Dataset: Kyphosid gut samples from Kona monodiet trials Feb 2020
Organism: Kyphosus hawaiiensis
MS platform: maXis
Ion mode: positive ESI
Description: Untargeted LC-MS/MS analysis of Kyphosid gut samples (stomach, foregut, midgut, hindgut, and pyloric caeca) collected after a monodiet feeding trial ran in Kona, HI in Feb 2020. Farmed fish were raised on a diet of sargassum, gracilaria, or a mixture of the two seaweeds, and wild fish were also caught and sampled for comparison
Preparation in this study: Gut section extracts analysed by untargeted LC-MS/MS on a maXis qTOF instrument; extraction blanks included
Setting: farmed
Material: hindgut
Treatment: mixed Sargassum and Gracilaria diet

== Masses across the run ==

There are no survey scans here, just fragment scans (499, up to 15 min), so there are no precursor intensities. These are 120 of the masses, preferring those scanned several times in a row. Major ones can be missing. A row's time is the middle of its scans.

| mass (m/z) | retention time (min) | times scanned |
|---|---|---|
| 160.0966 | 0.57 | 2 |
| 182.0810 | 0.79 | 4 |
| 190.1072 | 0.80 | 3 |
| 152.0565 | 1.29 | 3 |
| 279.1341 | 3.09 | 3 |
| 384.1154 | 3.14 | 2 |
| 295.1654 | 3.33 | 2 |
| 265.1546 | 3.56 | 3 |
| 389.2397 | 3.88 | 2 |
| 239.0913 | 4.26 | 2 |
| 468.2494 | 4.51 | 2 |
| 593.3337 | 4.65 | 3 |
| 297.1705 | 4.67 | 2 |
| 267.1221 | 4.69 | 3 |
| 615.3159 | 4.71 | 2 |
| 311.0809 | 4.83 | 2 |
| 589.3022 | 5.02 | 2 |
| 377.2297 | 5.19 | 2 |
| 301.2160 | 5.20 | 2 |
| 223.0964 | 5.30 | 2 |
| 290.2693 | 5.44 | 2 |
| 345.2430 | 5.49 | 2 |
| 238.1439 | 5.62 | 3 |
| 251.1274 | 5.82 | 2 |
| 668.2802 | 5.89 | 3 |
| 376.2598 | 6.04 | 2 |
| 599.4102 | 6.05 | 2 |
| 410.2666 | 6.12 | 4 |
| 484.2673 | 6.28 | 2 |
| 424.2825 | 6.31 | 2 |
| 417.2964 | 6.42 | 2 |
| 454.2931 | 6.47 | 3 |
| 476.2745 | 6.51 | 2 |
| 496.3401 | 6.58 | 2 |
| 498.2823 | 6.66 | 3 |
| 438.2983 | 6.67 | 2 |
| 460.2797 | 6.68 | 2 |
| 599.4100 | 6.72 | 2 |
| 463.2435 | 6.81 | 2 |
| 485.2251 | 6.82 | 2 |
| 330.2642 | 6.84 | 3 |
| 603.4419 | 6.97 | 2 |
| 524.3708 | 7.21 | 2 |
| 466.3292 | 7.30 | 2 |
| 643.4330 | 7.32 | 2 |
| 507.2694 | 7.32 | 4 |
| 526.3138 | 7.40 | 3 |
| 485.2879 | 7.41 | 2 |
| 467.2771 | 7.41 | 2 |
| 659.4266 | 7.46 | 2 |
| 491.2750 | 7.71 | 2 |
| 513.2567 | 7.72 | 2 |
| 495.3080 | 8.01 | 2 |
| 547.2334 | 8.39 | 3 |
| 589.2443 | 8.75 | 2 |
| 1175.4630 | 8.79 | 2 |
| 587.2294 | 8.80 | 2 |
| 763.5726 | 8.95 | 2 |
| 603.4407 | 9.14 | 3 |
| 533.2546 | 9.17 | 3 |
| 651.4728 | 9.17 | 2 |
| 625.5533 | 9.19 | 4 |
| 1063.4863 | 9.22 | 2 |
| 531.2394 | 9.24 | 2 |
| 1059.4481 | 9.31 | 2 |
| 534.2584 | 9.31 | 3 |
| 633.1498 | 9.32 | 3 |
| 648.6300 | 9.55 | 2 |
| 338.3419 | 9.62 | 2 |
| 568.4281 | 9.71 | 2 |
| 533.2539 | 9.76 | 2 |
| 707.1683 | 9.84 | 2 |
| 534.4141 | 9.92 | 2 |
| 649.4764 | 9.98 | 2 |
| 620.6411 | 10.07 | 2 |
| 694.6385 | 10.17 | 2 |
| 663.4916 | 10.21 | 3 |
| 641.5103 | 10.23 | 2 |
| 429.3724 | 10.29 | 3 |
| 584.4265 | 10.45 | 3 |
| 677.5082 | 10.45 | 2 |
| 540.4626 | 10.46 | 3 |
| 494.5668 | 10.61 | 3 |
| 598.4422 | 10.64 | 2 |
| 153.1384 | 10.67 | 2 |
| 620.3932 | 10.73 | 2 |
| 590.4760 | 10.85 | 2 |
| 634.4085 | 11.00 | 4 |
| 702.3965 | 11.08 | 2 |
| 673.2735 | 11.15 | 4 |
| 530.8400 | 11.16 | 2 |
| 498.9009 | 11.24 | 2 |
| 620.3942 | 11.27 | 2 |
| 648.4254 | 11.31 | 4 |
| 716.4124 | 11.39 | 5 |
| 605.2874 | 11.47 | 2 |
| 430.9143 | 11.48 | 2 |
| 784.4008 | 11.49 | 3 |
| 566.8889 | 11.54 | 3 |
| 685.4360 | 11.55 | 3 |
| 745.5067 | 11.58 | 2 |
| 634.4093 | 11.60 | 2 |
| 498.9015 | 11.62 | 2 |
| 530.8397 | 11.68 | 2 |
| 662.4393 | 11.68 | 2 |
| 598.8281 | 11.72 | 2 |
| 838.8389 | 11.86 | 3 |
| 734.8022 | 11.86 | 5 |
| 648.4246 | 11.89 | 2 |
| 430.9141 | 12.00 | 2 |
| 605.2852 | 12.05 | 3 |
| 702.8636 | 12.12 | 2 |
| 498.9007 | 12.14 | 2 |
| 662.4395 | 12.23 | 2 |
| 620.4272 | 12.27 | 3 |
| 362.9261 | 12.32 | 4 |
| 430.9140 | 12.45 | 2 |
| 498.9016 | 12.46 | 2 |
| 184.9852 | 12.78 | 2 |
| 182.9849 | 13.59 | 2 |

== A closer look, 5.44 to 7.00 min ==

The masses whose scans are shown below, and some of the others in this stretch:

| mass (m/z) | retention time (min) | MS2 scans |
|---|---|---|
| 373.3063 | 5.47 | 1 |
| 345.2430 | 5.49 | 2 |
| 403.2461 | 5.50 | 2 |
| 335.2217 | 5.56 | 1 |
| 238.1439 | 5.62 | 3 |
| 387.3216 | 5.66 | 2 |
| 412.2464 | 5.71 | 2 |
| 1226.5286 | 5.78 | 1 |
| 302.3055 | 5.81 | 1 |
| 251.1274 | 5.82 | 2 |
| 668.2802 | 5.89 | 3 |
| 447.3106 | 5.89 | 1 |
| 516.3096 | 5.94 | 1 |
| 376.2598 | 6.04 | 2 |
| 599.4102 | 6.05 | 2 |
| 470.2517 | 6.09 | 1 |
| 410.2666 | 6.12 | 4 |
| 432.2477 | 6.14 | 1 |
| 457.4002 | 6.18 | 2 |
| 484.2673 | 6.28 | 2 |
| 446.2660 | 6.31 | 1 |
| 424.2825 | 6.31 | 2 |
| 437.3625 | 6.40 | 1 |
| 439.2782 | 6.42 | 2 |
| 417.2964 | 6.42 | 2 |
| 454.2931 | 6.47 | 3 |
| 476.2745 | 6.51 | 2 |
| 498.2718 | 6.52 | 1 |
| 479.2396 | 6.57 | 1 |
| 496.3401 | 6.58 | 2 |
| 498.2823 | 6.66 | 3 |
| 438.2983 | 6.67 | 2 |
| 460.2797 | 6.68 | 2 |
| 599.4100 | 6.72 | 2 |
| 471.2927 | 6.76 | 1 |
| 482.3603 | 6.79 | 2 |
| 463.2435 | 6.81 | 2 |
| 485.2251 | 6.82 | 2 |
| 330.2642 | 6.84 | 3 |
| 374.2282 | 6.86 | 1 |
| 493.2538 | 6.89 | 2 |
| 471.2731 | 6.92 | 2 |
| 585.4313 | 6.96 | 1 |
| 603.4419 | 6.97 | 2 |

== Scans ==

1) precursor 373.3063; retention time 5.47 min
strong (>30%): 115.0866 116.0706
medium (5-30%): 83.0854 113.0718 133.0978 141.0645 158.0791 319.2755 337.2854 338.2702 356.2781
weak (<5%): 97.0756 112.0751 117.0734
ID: C20H41N2O4+; most likely C20H40N2O4 as [M+H]+. No structure assigned. Class: Carboxylic acids and derivatives.
Fragment ions:
- 83.0854 = C6H11+
- 97.0756 = C5H9N2+
- 112.0751 = C6H10NO+
- 113.0718 = C5H9N2O+
- 115.0866 = C5H11N2O+
- 116.0706 = C5H10NO2+
- 133.0978 = C5H13N2O2+
- 319.2755 = C20H35N2O+ (3 H2O lost)
- 337.2854 = C20H37N2O2+ (2 H2O lost)
- 338.2702 = C20H36NO3+ (H2O + NH3 lost)
- 356.2781 = C20H38NO4+ (NH3 lost)
Structure candidates for C20H40N2O4 [M+H]+, most likely first:
- CCCCCCCCCCCCC(O)CC(=O)NC(CCCN)C(=O)O (in silico) (0.18)
- other (0.82)

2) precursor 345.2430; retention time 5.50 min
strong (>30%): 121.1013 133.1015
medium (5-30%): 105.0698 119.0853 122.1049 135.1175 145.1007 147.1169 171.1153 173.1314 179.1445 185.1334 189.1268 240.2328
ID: Ion formula C22H33O3+; adduct and structure open.
Fragment ions:
- 105.0698 = C8H9+
- 119.0853 = C9H11+
- 121.1013 = C9H13+
- 133.1015 = C10H13+
- 135.1175 = C10H15+
- 145.1007 = C11H13+
- 147.1169 = C11H15+ (C11H18O3 lost)
- 173.1314 = C13H17+ (C9H16O3 lost)
- 185.1334 = C14H17+ (C8H16O3 lost)
- 189.1268 = C13H17O+ (C9H16O2 lost)

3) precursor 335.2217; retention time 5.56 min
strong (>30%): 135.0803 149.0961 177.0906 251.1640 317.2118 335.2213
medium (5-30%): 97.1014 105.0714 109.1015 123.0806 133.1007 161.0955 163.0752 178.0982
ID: Ion formula C20H31O4+; adduct and structure open.
Fragment ions:
- 97.1014 = C7H13+
- 109.1015 = C8H13+
- 123.0806 = C8H11O+
- 133.1007 = C10H13+
- 135.0803 = C9H11O+
- 149.0961 = C10H13O+ (C10H18O3 lost)
- 161.0955 = C11H13O+ (C9H18O3 lost)
- 163.0752 = C10H11O2+ (C10H20O2 lost)
- 177.0906 = C11H13O2+ (C9H18O2 lost)
- 178.0982 = C11H14O2+•
- 251.1640 = C15H23O3+ (C5H8O lost)
- 317.2118 = C20H29O3+ (H2O lost)
- 335.2213 = C20H31O4+ (precursor)

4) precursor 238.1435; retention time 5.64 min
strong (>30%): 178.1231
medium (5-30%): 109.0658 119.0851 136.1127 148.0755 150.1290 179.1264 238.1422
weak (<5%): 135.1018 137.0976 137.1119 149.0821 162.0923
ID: C13H20NO3+; most likely C13H19NO3 as [M+H]+. No structure assigned.
Fragment ions:
- 119.0851 = C9H11+ (C4H9NO3 lost)
- 136.1127 = C9H14N+ (C4H6O3 lost)
- 148.0755 = C9H10NO+ (C4H10O2 lost)
- 178.1231 = C11H16NO+ (C2H4O2 lost)
- 238.1422 = C13H20NO3+ (precursor)

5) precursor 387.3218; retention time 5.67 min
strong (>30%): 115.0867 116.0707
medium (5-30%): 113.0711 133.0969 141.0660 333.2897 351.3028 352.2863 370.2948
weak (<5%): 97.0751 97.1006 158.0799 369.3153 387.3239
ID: Tentatively 3-hydroxyhexadecanoyl ornithine, CCCCCCCCCCCCCC(O)CC(=O)NC(CCCN)C(=O)O or a related isomer (C21H42N2O4, [M+H]+). Class: Carboxylic acids and derivatives.
Fragment ions:
- 97.1006 = C7H13+
- 113.0711 = C5H9N2O+
- 115.0867 = C5H11N2O+
- 116.0707 = C5H10NO2+
- 133.0969 = C5H13N2O2+
- 141.0660 = C6H9N2O2+
- 333.2897 = C21H37N2O+ (3 H2O lost)
- 370.2948 = C21H40NO4+ (NH3 lost)
- 387.3239 = C21H43N2O4+ (precursor)

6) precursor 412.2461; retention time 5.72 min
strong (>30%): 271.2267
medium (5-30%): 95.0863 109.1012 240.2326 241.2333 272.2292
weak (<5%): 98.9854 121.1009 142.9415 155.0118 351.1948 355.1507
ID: Fragments are those of a lysophosphatidylethanolamine. Mass fits LPE 13:0, C18H38NO7P, as [M+H]+.
Fragment ions:
- 95.0863 = C7H11+
- 109.1012 = C8H13+
- 240.2326 = C15H30NO+ (C3H9O6P lost)
- 271.2267 = C16H31O3+ (C2H8NO4P lost)

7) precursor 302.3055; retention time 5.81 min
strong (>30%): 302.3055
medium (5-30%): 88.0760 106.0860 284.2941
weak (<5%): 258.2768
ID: Ion formula C18H40NO2+; adduct and structure open.
Fragment ions:
- 284.2941 = C18H38NO+ (H2O lost)
- 302.3055 = C18H40NO2+ (precursor)

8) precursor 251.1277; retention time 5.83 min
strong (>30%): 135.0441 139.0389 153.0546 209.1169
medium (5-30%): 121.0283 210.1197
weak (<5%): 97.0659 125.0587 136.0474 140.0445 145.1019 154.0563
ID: C14H19O4+; most likely C14H18O4 as [M+H]+. No structure assigned.
Fragment ions:
- 121.0283 = C7H5O2+ (C7H14O2 lost)
- 135.0441 = C8H7O2+ (C6H12O2 lost)
- 139.0389 = C7H7O3+ (C7H12O lost)
- 153.0546 = C8H9O3+ (C6H10O lost)
- 209.1169 = C12H17O3+ (C2H2O lost)

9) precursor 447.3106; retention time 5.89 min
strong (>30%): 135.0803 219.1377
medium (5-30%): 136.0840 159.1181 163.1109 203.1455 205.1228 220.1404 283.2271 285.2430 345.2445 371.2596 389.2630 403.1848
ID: Tentative composition C27H43O5+.
Fragment ions:
- 135.0803 = C9H11O+
- 163.1109 = C11H15O+
- 205.1228 = C13H17O2+
- 219.1377 = C14H19O2+
- 283.2271 = C17H31O3+ (C10H12O2 lost)
- 285.2430 = C17H33O3+ (C10H10O2 lost)
- 371.2596 = C24H35O3+ (C3H8O2 lost)

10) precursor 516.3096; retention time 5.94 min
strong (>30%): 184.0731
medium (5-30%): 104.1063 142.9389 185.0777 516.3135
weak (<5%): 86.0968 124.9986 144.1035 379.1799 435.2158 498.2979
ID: lysophosphatidylcholine; LPC 18:4; C26H46NO7P; [M+H]+. Double-bond position and branching are not determined.
Fragment ions:
- 104.1063 = C5H14NO+
- 184.0731 = C5H15NO4P+
- 516.3135 = C26H47NO7P+ (precursor)

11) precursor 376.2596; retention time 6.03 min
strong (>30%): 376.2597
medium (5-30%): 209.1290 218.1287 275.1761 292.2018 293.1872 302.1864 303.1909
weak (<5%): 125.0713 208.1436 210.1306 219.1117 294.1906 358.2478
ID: [M+H]+ of C21H33N3O3, probably CC(C)(C)C(=O)Nc1cc(NC(=O)C(C)(C)C)cc(NC(=O)C(C)(C)C)c1. Class: Benzene and substituted derivatives.
Fragment ions:
- 125.0713 = C6H9N2O+
- 208.1436 = C11H18N3O+ (C10H16O2 lost)
- 209.1290 = C11H17N2O2+ (C10H17NO lost)
- 218.1287 = C12H16N3O+ (C9H18O2 lost)
- 275.1761 = C16H23N2O2+ (C5H11NO lost)
- 292.2018 = C16H26N3O2+ (C5H8O lost)
- 293.1872 = C16H25N2O3+ (C5H9N lost)
- 302.1864 = C17H24N3O2+ (C4H10O lost)
- 358.2478 = C21H32N3O2+ (H2O lost)
- 376.2597 = C21H34N3O3+ (precursor)
Structure candidates for C21H33N3O3 [M+H]+, most likely first:
- CC(C)(C)C(=O)Nc1cc(NC(=O)C(C)(C)C)cc(NC(=O)C(C)(C)C)c1 (0.71)
- other (0.29)

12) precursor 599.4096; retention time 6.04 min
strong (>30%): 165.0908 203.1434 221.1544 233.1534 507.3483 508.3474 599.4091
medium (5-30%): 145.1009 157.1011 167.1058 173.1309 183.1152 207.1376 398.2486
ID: Ion formula C40H55O4+; adduct and structure open. Class: Prenol lipids.
Fragment ions:
- 145.1009 = C11H13+
- 157.1011 = C12H13+
- 165.0908 = C10H13O2+
- 167.1058 = C10H15O2+
- 203.1434 = C14H19O+
- 207.1376 = C13H19O2+
- 221.1544 = C14H21O2+
- 233.1534 = C15H21O2+
- 507.3483 = C33H47O4+ (C7H8 lost)
- 599.4091 = C40H55O4+ (precursor)

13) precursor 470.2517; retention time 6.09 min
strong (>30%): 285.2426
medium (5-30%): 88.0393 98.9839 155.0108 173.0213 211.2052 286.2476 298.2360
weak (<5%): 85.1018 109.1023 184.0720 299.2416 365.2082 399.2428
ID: Ion formula C20H41NO9P+; adduct and structure open. Class: Glycerophospholipids.
Fragment ions:
- 88.0393 = C3H6NO2+
- 98.9839 = H4O4P+
- 155.0108 = C3H8O5P+
- 173.0213 = C3H10O6P+
- 211.2052 = C14H27O+
- 285.2426 = C17H33O3+ (C3H8NO6P lost)

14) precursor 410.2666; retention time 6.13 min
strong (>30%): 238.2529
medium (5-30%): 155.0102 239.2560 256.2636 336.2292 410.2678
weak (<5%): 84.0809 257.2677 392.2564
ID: Lipid LPE O-14:1 (C19H40NO6P, [M+H]+); chains and positions are not fixed.
Fragment ions:
- 155.0102 = C3H8O5P+
- 238.2529 = C16H32N+ (C3H9O6P lost)
- 256.2636 = C16H34NO+ (C3H7O5P lost)
- 336.2292 = C16H35NO4P+ (C3H6O2 lost)
- 392.2564 = C19H39NO5P+ (H2O lost)
- 410.2678 = C19H41NO6P+ (precursor)

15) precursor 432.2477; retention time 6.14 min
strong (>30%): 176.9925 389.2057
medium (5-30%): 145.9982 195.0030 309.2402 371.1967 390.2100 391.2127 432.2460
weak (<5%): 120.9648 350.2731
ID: Comes out with scan 14, and together they fit one molecule, C19H40NO6P, as [M+H]+ there and [M+Na]+ here. Likely the lipid LPE O-14:1 (C19H40NO6P, [M+Na]+).
Fragment ions:
- 145.9982 = C2H6NNaO3P+
- 176.9925 = C3H7NaO5P+
- 195.0030 = C3H9NaO6P+
- 309.2402 = C17H34NaO3+ (C2H6NO3P lost)
- 371.1967 = C17H33NaO5P+ (C2H7NO lost)
- 389.2057 = C17H35NaO6P+ (C2H5N lost)
- 432.2460 = C19H40NNaO6P+ (precursor)

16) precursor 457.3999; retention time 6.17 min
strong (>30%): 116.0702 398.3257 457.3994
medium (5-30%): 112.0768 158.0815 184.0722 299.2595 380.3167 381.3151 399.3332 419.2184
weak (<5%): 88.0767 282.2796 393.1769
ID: Losses from the precursor: C3H9N to 398.3257. Tentative formulas, best first: C26H53N2O4+ 0.50. If right, neutral C26H52N2O4, [M+H]+. Under C26H53N2O4+: fragments: 398.3257 C23H44NO4+, 380.3167 C23H42NO3+, 282.2796 C18H36NO+, 158.0815 C7H12NO3+, 116.0702 C5H10NO2+.

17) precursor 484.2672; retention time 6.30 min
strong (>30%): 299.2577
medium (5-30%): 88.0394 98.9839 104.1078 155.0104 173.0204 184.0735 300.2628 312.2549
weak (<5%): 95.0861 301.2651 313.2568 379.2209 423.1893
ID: Tentatively the lipid LPS 15:0 (C21H42NO9P, [M+H]+).
Fragment ions:
- 88.0394 = C3H6NO2+
- 98.9839 = H4O4P+
- 104.1078 = C5H14NO+
- 155.0104 = C3H8O5P+
- 173.0204 = C3H10O6P+
- 184.0735 = C5H15NO4P+
- 299.2577 = C18H35O3+ (C3H8NO6P lost)

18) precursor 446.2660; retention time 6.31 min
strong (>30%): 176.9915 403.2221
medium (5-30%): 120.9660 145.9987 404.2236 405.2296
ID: Tentatively the lipid LPE O-15:1 (C20H42NO6P, [M+Na]+).
Fragment ions:
- 145.9987 = C2H6NNaO3P+
- 176.9915 = C3H7NaO5P+
- 403.2221 = C18H37NaO6P+ (C2H5N lost)

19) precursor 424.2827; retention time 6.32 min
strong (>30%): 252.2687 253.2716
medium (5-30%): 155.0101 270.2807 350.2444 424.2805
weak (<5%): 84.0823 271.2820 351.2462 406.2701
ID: Elutes with scan 18, and the two masses fit one molecule, C20H42NO6P, as [M+Na]+ there and [M+H]+ here. Tentatively the lipid LPE O-15:1 (C20H42NO6P, [M+H]+). This ion alone may not settle the call.
Fragment ions:
- 155.0101 = C3H8O5P+
- 252.2687 = C17H34N+ (C3H9O6P lost)
- 350.2444 = C17H37NO4P+ (C3H6O2 lost)
- 406.2701 = C20H41NO5P+ (H2O lost)
- 424.2805 = C20H43NO6P+ (precursor)

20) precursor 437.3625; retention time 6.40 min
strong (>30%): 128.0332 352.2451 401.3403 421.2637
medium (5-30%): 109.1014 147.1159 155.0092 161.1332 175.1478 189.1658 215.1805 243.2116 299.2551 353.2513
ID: Ion formula C27H49O4+; adduct and structure open. Some main peaks are unassigned, so the spectrum may be mixed.

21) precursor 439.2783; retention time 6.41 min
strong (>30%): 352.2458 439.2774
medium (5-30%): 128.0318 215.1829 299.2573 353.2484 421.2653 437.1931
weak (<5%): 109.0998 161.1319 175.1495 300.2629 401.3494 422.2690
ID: C21H40N2NaO6+; most likely C21H40N2O6 as [M+Na]+. No structure assigned.
Fragment ions:
- 128.0318 = C3H7NNaO3+
- 161.1319 = C12H17+
- 299.2573 = C18H35O3+ (C3H5N2NaO3 lost)
- 352.2458 = C18H35NNaO4+ (C3H5NO2 lost)
- 421.2653 = C21H38N2NaO5+ (H2O lost)
- 439.2774 = C21H40N2NaO6+ (precursor)

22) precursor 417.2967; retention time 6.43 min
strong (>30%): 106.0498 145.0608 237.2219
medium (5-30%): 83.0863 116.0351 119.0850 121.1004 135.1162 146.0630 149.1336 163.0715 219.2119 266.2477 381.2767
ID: Comes out with scan 21, and together they fit one molecule, C21H40N2O6, as [M+Na]+ there and [M+H]+ here. That would make the ion C21H41N2O6+.
Fragment ions:
- 83.0863 = C6H11+
- 106.0498 = C3H8NO3+
- 116.0351 = C4H6NO3+
- 119.0850 = C9H11+
- 121.1004 = C9H13+
- 135.1162 = C10H15+
- 145.0608 = C5H9N2O3+
- 163.0715 = C5H11N2O4+
- 237.2219 = C16H29O+ (C5H12N2O5 lost)
- 266.2477 = C17H32NO+ (C4H9NO5 lost)
Structure candidates for C21H40N2O6 [M+H]+, most likely first:
- CCCCCCCCCCCCCC(O)CC(=O)NCC(=O)NC(CO)C(=O)O (in silico) (0.15)
- CC(C)CCCCCCCCCCC(O)CC(=O)NCC(=O)NC(CO)C(=O)O (in silico) (0.06)
- other (0.79)

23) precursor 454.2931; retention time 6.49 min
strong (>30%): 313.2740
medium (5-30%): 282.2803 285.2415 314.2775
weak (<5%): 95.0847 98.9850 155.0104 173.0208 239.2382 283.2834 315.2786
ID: Lipid: LPE 16:0 (C21H44NO7P, [M+H]+).
Fragment ions:
- 155.0104 = C3H8O5P+
- 282.2803 = C18H36NO+ (C3H9O6P lost)
- 285.2415 = C17H33O3+ (C4H12NO4P lost)
- 313.2740 = C19H37O3+ (C2H8NO4P lost)

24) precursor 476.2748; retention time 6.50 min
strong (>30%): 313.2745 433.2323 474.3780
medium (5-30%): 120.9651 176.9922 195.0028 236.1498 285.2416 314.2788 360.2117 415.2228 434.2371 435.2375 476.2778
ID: Comes out with scan 23, and the two masses fit one molecule, C21H44NO7P, as [M+H]+ there and [M+Na]+ here. Likely the lipid LPE 16:0 (C21H44NO7P, [M+Na]+).
Fragment ions:
- 176.9922 = C3H7NaO5P+
- 195.0028 = C3H9NaO6P+
- 285.2416 = C17H33O3+ (C4H11NNaO4P lost)
- 313.2745 = C19H37O3+ (C2H7NNaO4P lost)
- 415.2228 = C19H37NaO6P+ (C2H7NO lost)
- 433.2323 = C19H39NaO7P+ (C2H5N lost)
- 476.2778 = C21H44NNaO7P+ (precursor)

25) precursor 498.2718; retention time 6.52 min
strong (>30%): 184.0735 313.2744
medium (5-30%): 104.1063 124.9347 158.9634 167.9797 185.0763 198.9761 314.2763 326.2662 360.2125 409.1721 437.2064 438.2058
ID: Low-mass fragments fit 104.1063 C5H14NO+.

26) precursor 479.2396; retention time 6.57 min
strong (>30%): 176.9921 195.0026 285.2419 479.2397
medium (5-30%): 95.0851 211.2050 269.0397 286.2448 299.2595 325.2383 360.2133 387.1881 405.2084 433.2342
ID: Likely the lipid LPG 14:0 (C20H41O9P, [M+Na]+).
Fragment ions:
- 95.0851 = C7H11+
- 176.9921 = C3H7NaO5P+
- 195.0026 = C3H9NaO6P+
- 211.2050 = C14H27O+
- 269.0397 = C6H15NaO8P+
- 285.2419 = C17H33O3+ (C3H8NaO6P lost)
- 325.2383 = C19H33O4+
- 433.2342 = C19H39NaO7P+ (CH2O2 lost)
- 479.2397 = C20H41NaO9P+ (precursor)

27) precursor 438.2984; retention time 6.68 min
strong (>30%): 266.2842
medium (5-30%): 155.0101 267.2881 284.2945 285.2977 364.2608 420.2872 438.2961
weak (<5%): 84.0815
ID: [M+H]+ of LPE O-16:1, C21H44NO6P; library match, given at the level the spectrum supports. Class: ether lysophosphatidylethanolamine.
Fragment ions:
- 84.0815 = C5H10N+
- 155.0101 = C3H8O5P+
- 266.2842 = C18H36N+ (C3H9O6P lost)
- 284.2945 = C18H38NO+ (C3H7O5P lost)
- 364.2608 = C18H39NO4P+ (C3H6O2 lost)
- 420.2872 = C21H43NO5P+ (H2O lost)
- 438.2961 = C21H45NO6P+ (precursor)

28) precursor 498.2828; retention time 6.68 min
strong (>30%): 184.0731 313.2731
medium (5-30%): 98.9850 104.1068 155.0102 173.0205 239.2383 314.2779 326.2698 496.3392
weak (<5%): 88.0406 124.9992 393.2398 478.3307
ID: Tentatively the lipid LPS 16:0 (C22H44NO9P, [M+H]+).
Fragment ions:
- 98.9850 = H4O4P+
- 104.1068 = C5H14NO+
- 124.9992 = C2H6O4P+
- 155.0102 = C3H8O5P+
- 173.0205 = C3H10O6P+
- 184.0731 = C5H15NO4P+
- 313.2731 = C19H37O3+ (C3H8NO6P lost)
- 326.2698 = C19H36NO3+ (C3H9O6P lost)
- 393.2398 = C19H38O6P+ (C3H7NO3 lost)

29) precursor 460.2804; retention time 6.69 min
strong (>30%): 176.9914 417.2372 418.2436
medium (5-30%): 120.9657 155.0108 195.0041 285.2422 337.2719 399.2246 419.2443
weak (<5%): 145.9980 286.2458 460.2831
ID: Appears at about the same time as scan 27, and the two masses fit one molecule, C21H44NO6P, as [M+H]+ there and [M+Na]+ here. Tentatively the lipid LPE O-16:1 (C21H44NO6P, [M+Na]+).
Fragment ions:
- 176.9914 = C3H7NaO5P+
- 285.2422 = C17H33O3+ (C4H11NNaO3P lost)
- 337.2719 = C19H38NaO3+ (C2H6NO3P lost)
- 417.2372 = C19H39NaO6P+ (C2H5N lost)
- 460.2831 = C21H44NNaO6P+ (precursor)

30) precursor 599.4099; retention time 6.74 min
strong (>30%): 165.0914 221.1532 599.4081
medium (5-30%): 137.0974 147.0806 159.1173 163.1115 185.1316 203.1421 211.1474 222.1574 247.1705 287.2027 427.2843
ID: Tentative composition C40H55O4+. Class: Prenol lipids.
Fragment ions:
- 147.0806 = C10H11O+
- 159.1173 = C12H15+
- 163.1115 = C11H15O+
- 165.0914 = C10H13O2+
- 185.1316 = C14H17+
- 203.1421 = C14H19O+
- 211.1474 = C16H19+
- 221.1532 = C14H21O2+
- 427.2843 = C27H39O4+ (C13H16 lost)
- 599.4081 = C40H55O4+ (precursor)

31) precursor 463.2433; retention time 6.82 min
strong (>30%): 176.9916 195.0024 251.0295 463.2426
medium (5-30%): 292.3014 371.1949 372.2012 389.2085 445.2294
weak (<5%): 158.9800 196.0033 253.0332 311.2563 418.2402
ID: Tentatively the lipid LPG O-14:1 (C20H41O8P, [M+Na]+).
Fragment ions:
- 176.9916 = C3H7NaO5P+
- 195.0024 = C3H9NaO6P+
- 251.0295 = C6H13NaO7P+
- 311.2563 = C17H36NaO3+ (C3H5O5P lost)
- 371.1949 = C17H33NaO5P+ (C3H8O3 lost)
- 389.2085 = C19H34O6P+
- 463.2426 = C20H41NaO8P+ (precursor)

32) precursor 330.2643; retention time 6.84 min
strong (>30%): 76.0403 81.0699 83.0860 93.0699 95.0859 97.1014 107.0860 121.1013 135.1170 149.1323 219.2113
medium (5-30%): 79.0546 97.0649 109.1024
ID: C18H36NO4+; most likely C18H35NO4 as [M+H]+. No structure assigned. Class: Carboxylic acids and derivatives.
Fragment ions:
- 76.0403 = C2H6NO2+
- 79.0546 = C6H7+
- 81.0699 = C6H9+
- 83.0860 = C6H11+
- 93.0699 = C7H9+
- 95.0859 = C7H11+
- 97.0649 = C6H9O+
- 97.1014 = C7H13+
- 107.0860 = C8H11+
- 121.1013 = C9H13+
- 135.1170 = C10H15+
- 149.1323 = C11H17+
- 219.2113 = C16H27+

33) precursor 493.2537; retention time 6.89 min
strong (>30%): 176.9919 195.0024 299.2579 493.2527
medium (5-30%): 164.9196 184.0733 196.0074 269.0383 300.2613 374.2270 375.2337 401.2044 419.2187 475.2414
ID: Lipid LPG 15:0 (C21H43O9P, [M+Na]+); chains and positions are not fixed.
Fragment ions:
- 176.9919 = C3H7NaO5P+
- 195.0024 = C3H9NaO6P+
- 299.2579 = C18H35O3+ (C3H8NaO6P lost)
- 401.2044 = C18H35NaO6P+ (C3H8O3 lost)
- 475.2414 = C21H41NaO8P+ (H2O lost)
- 493.2527 = C21H43NaO9P+ (precursor)

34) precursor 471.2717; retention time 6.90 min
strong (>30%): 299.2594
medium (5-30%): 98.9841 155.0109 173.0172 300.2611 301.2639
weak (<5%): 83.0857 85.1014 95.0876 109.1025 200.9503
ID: Elutes with scan 33, and together they fit one molecule, C21H43O9P, as [M+Na]+ there and [M+H]+ here. So this ion is probably C21H44O9P+.

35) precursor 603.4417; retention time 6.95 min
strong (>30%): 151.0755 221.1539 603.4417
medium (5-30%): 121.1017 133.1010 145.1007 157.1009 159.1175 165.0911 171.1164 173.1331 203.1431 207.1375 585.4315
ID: Tentative composition C40H59O4+. Class: Prenol lipids.
Fragment ions:
- 121.1017 = C9H13+
- 133.1010 = C10H13+
- 145.1007 = C11H13+
- 151.0755 = C9H11O2+
- 157.1009 = C12H13+
- 159.1175 = C12H15+
- 165.0911 = C10H13O2+
- 171.1164 = C13H15+
- 173.1331 = C13H17+
- 203.1431 = C14H19O+
- 207.1375 = C13H19O2+
- 221.1539 = C14H21O2+
- 585.4315 = C40H57O3+ (H2O lost)
- 603.4417 = C40H59O4+ (precursor)

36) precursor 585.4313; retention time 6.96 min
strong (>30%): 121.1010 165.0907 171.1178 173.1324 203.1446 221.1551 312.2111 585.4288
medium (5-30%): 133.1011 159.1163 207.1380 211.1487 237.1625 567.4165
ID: C40H57O3+; most likely C40H56O3 as [M+H]+. No structure assigned. Class: Prenol lipids.
Fragment ions:
- 121.1010 = C9H13+
- 133.1011 = C10H13+
- 159.1163 = C12H15+
- 165.0907 = C10H13O2+
- 173.1324 = C13H17+
- 207.1380 = C13H19O2+
- 211.1487 = C16H19+
- 585.4288 = C40H57O3+ (precursor)
Structure candidates for C40H56O3 [M+H]+, most likely first:
- Antheraxanthin, CC(C=CC=C(C)C=CC1=C(C)CC(O)CC1(C)C)=CC=CC=C(C)C=CC=C(C)C=CC12OC1(C)CC(O)CC2(C)C (0.16)
- capsanthin, CC(C=CC=C(C)C=CC(=O)C1(C)CC(O)CC1(C)C)=CC=CC=C(C)C=CC=C(C)C=CC1=C(C)CC(O)CC1(C)C (0.08)
- other (0.76)

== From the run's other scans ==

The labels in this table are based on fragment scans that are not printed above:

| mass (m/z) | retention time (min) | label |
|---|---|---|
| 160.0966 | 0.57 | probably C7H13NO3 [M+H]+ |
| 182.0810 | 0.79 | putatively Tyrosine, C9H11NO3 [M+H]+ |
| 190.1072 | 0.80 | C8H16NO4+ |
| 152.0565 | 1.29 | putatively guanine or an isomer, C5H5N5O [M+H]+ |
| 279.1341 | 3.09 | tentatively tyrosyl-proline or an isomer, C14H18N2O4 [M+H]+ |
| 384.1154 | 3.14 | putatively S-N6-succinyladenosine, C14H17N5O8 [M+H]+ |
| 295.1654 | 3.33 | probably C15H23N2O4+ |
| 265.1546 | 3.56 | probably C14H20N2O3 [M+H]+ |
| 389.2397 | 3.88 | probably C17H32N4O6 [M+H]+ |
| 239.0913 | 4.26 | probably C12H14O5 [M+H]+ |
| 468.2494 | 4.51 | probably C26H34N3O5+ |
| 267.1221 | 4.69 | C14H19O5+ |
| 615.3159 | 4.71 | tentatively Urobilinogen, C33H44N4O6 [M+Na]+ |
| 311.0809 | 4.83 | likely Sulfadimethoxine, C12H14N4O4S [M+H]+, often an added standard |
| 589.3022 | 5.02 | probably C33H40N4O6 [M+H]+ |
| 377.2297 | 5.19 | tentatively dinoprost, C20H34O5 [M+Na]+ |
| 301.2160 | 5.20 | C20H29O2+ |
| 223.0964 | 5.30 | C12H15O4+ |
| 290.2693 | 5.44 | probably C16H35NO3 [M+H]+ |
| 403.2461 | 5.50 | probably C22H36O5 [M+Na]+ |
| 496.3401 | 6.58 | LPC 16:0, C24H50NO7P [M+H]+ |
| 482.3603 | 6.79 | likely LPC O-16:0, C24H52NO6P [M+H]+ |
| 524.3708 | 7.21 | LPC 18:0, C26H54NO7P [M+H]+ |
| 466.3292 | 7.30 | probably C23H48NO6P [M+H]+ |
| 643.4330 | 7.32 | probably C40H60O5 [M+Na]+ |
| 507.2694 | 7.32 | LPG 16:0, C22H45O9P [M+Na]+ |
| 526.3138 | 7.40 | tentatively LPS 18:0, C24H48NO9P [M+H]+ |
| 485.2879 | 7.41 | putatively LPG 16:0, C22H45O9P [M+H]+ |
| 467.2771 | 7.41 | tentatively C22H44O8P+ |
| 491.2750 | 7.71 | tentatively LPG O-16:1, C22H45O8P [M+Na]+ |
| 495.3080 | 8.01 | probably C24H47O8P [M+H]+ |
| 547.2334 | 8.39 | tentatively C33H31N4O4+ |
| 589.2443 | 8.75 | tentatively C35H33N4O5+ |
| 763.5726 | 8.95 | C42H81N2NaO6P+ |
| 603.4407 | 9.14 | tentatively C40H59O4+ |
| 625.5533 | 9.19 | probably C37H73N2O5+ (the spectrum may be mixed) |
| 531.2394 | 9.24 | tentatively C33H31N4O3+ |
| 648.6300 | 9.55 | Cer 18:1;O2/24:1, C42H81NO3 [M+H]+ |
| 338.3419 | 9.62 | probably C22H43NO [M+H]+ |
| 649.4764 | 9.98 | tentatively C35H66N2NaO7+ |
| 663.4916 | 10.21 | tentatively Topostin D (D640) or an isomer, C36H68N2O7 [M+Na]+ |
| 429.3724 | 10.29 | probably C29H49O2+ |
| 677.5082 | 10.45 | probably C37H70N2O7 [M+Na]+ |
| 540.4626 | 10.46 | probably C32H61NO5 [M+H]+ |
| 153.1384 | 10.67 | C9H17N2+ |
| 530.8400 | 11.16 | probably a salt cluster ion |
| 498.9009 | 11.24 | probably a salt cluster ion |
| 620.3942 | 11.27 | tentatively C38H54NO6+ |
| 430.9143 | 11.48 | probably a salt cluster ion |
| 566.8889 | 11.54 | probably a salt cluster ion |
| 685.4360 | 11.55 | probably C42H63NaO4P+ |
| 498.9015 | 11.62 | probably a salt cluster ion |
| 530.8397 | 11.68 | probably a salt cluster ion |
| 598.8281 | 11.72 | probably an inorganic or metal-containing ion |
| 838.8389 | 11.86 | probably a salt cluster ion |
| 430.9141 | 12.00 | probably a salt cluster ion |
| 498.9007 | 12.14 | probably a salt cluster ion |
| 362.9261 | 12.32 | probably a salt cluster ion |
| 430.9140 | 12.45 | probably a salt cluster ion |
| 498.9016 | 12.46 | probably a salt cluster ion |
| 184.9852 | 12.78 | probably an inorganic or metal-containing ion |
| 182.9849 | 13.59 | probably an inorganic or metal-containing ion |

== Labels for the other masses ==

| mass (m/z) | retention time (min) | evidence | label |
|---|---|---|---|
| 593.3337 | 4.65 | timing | probably [M+H]+ of the molecule that gives 615.3159 (tentatively Urobilinogen) |
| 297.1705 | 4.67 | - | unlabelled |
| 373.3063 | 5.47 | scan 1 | probably C20H40N2O4 [M+H]+ |
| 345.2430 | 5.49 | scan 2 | C22H33O3+ |
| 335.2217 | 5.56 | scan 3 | C20H31O4+ |
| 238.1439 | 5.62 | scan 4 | probably C13H19NO3 [M+H]+ |
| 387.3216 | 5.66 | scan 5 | tentatively 3-hydroxyhexadecanoyl ornithine or an isomer, C21H42N2O4 [M+H]+ |
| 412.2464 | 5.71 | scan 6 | LPE 13:0, C18H38NO7P [M+H]+ |
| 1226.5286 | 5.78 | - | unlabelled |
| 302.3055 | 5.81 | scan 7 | C18H40NO2+ |
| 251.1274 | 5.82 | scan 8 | probably C14H18O4 [M+H]+ |
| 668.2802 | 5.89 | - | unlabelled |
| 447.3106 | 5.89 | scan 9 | tentatively C27H43O5+ |
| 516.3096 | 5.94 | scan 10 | LPC 18:4, C26H46NO7P [M+H]+ |
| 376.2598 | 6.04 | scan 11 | likely CC(C)(C)C(=O)Nc1cc(NC(=O)C(C)(C)C)cc(NC(=O)C(C)(C)C)c1, C21H33N3O3 [M+H]+, usually a lab contaminant |
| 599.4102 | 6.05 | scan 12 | C40H55O4+ |
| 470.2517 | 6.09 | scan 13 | C20H41NO9P+ |
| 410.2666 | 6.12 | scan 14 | LPE O-14:1, C19H40NO6P [M+H]+ |
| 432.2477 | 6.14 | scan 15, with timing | probably [M+Na]+ of the molecule that gives 410.2666 (LPE O-14:1) |
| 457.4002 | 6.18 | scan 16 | unlabelled |
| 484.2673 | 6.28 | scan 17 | tentatively LPS 15:0, C21H42NO9P [M+H]+ |
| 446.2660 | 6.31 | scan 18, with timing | probably [M+Na]+ of the molecule that gives 424.2825 (tentatively LPE O-15:1) |
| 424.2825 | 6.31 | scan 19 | tentatively LPE O-15:1, C20H42NO6P [M+H]+ |
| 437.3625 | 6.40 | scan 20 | probably C27H49O4+ (the spectrum may be mixed) |
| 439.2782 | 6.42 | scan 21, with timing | probably [M+Na]+ of the molecule that gives 417.2964 (C21H40N2O6) |
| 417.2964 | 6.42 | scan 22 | probably C21H40N2O6 [M+H]+ |
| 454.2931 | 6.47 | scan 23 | LPE 16:0, C21H44NO7P [M+H]+ |
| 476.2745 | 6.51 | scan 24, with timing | probably [M+Na]+ of the molecule that gives 454.2931 (LPE 16:0) |
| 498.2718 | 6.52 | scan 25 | unlabelled |
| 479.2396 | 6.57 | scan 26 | likely LPG 14:0, C20H41O9P [M+Na]+ |
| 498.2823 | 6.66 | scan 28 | tentatively LPS 16:0, C22H44NO9P [M+H]+ |
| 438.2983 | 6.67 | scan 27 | putatively LPE O-16:1, C21H44NO6P [M+H]+ |
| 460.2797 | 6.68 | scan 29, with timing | probably [M+Na]+ of the molecule that gives 438.2983 (putatively LPE O-16:1) |
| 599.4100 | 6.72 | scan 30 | tentatively C40H55O4+ |
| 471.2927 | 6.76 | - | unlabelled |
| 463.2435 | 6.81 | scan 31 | tentatively LPG O-14:1, C20H41O8P [M+Na]+ |
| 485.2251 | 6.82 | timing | probably [M+2Na-H]+ of the molecule that gives 463.2435 (tentatively LPG O-14:1) |
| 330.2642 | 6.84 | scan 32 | probably C18H35NO4 [M+H]+ |
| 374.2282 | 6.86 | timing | probably [M+2Na-H]+ of the molecule that gives 330.2642 (C18H35NO4) |
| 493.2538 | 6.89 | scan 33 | LPG 15:0, C21H43O9P [M+Na]+ |
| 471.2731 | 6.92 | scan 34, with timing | probably [M+H]+ of the molecule that gives 493.2538 (LPG 15:0) |
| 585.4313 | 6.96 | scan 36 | probably C40H56O3 [M+H]+ |
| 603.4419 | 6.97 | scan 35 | tentatively C40H59O4+ |
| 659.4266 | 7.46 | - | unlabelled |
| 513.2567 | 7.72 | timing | probably [M+2Na-H]+ of the molecule that gives 491.2750 (tentatively LPG O-16:1) |
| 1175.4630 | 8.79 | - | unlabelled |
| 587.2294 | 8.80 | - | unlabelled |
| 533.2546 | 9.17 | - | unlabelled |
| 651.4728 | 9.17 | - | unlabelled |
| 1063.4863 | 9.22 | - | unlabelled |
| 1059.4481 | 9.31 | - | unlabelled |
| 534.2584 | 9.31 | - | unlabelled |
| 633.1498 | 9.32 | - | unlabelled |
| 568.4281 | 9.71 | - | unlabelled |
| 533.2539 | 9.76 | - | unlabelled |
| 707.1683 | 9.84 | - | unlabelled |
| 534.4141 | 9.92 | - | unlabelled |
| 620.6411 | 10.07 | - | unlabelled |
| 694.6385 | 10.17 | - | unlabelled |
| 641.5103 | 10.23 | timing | probably [M+H]+ of the molecule that gives 663.4916 (tentatively Topostin D (D640) or an isomer) |
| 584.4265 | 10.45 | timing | probably [M+2Na-H]+ of the molecule that gives 540.4626 (C32H61NO5) |
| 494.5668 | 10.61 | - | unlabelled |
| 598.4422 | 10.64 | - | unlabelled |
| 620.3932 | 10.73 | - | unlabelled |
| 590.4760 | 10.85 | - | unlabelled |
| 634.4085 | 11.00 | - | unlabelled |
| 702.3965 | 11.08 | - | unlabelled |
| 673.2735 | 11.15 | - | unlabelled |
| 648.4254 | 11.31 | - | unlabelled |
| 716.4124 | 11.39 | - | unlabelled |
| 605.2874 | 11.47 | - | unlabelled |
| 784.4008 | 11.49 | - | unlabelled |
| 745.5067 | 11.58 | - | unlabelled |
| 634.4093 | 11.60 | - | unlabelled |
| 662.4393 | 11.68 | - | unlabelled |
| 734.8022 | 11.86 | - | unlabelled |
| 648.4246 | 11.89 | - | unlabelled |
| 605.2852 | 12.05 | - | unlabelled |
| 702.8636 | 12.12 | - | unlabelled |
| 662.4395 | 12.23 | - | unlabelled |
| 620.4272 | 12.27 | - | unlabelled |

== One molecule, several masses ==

- At 4.71 min, 2 masses probably come from one molecule, tentatively Urobilinogen (C33H44N4O6): 615.3159 [M+Na]+ and 593.3337 [M+H]+.
- At 6.12 min, 2 masses probably come from one molecule, LPE O-14:1 (C19H40NO6P): 410.2666 [M+H]+ and 432.2477 [M+Na]+.
- At 6.31 min, 2 masses probably come from one molecule, tentatively LPE O-15:1 (C20H42NO6P): 424.2825 [M+H]+ and 446.2660 [M+Na]+.
- At 6.42 min, 2 masses probably come from one molecule, C21H40N2O6: 417.2964 [M+H]+ and 439.2782 [M+Na]+.
- At 6.47 min, 2 masses probably come from one molecule, LPE 16:0 (C21H44NO7P): 454.2931 [M+H]+ and 476.2745 [M+Na]+.
- At 6.67 min, 2 masses probably come from one molecule, putatively LPE O-16:1 (C21H44NO6P): 438.2983 [M+H]+ and 460.2797 [M+Na]+.
- At 6.81 min, 2 masses probably come from one molecule, tentatively LPG O-14:1 (C20H41O8P): 463.2435 [M+Na]+ and 485.2251 [M+2Na-H]+.
- At 6.84 min, 2 masses probably come from one molecule, C18H35NO4: 330.2642 [M+H]+ and 374.2282 [M+2Na-H]+.
- At 6.89 min, 2 masses probably come from one molecule, LPG 15:0 (C21H43O9P): 493.2538 [M+Na]+ and 471.2731 [M+H]+.
- At 7.71 min, 2 masses probably come from one molecule, tentatively LPG O-16:1 (C22H45O8P): 491.2750 [M+Na]+ and 513.2567 [M+2Na-H]+.
- At 10.21 min, 2 masses probably come from one molecule, tentatively Topostin D (D640) or an isomer (C36H68N2O7): 663.4916 [M+Na]+ and 641.5103 [M+H]+.
- At 10.46 min, 2 masses probably come from one molecule, C32H61NO5: 540.4626 [M+H]+ and 584.4265 [M+2Na-H]+.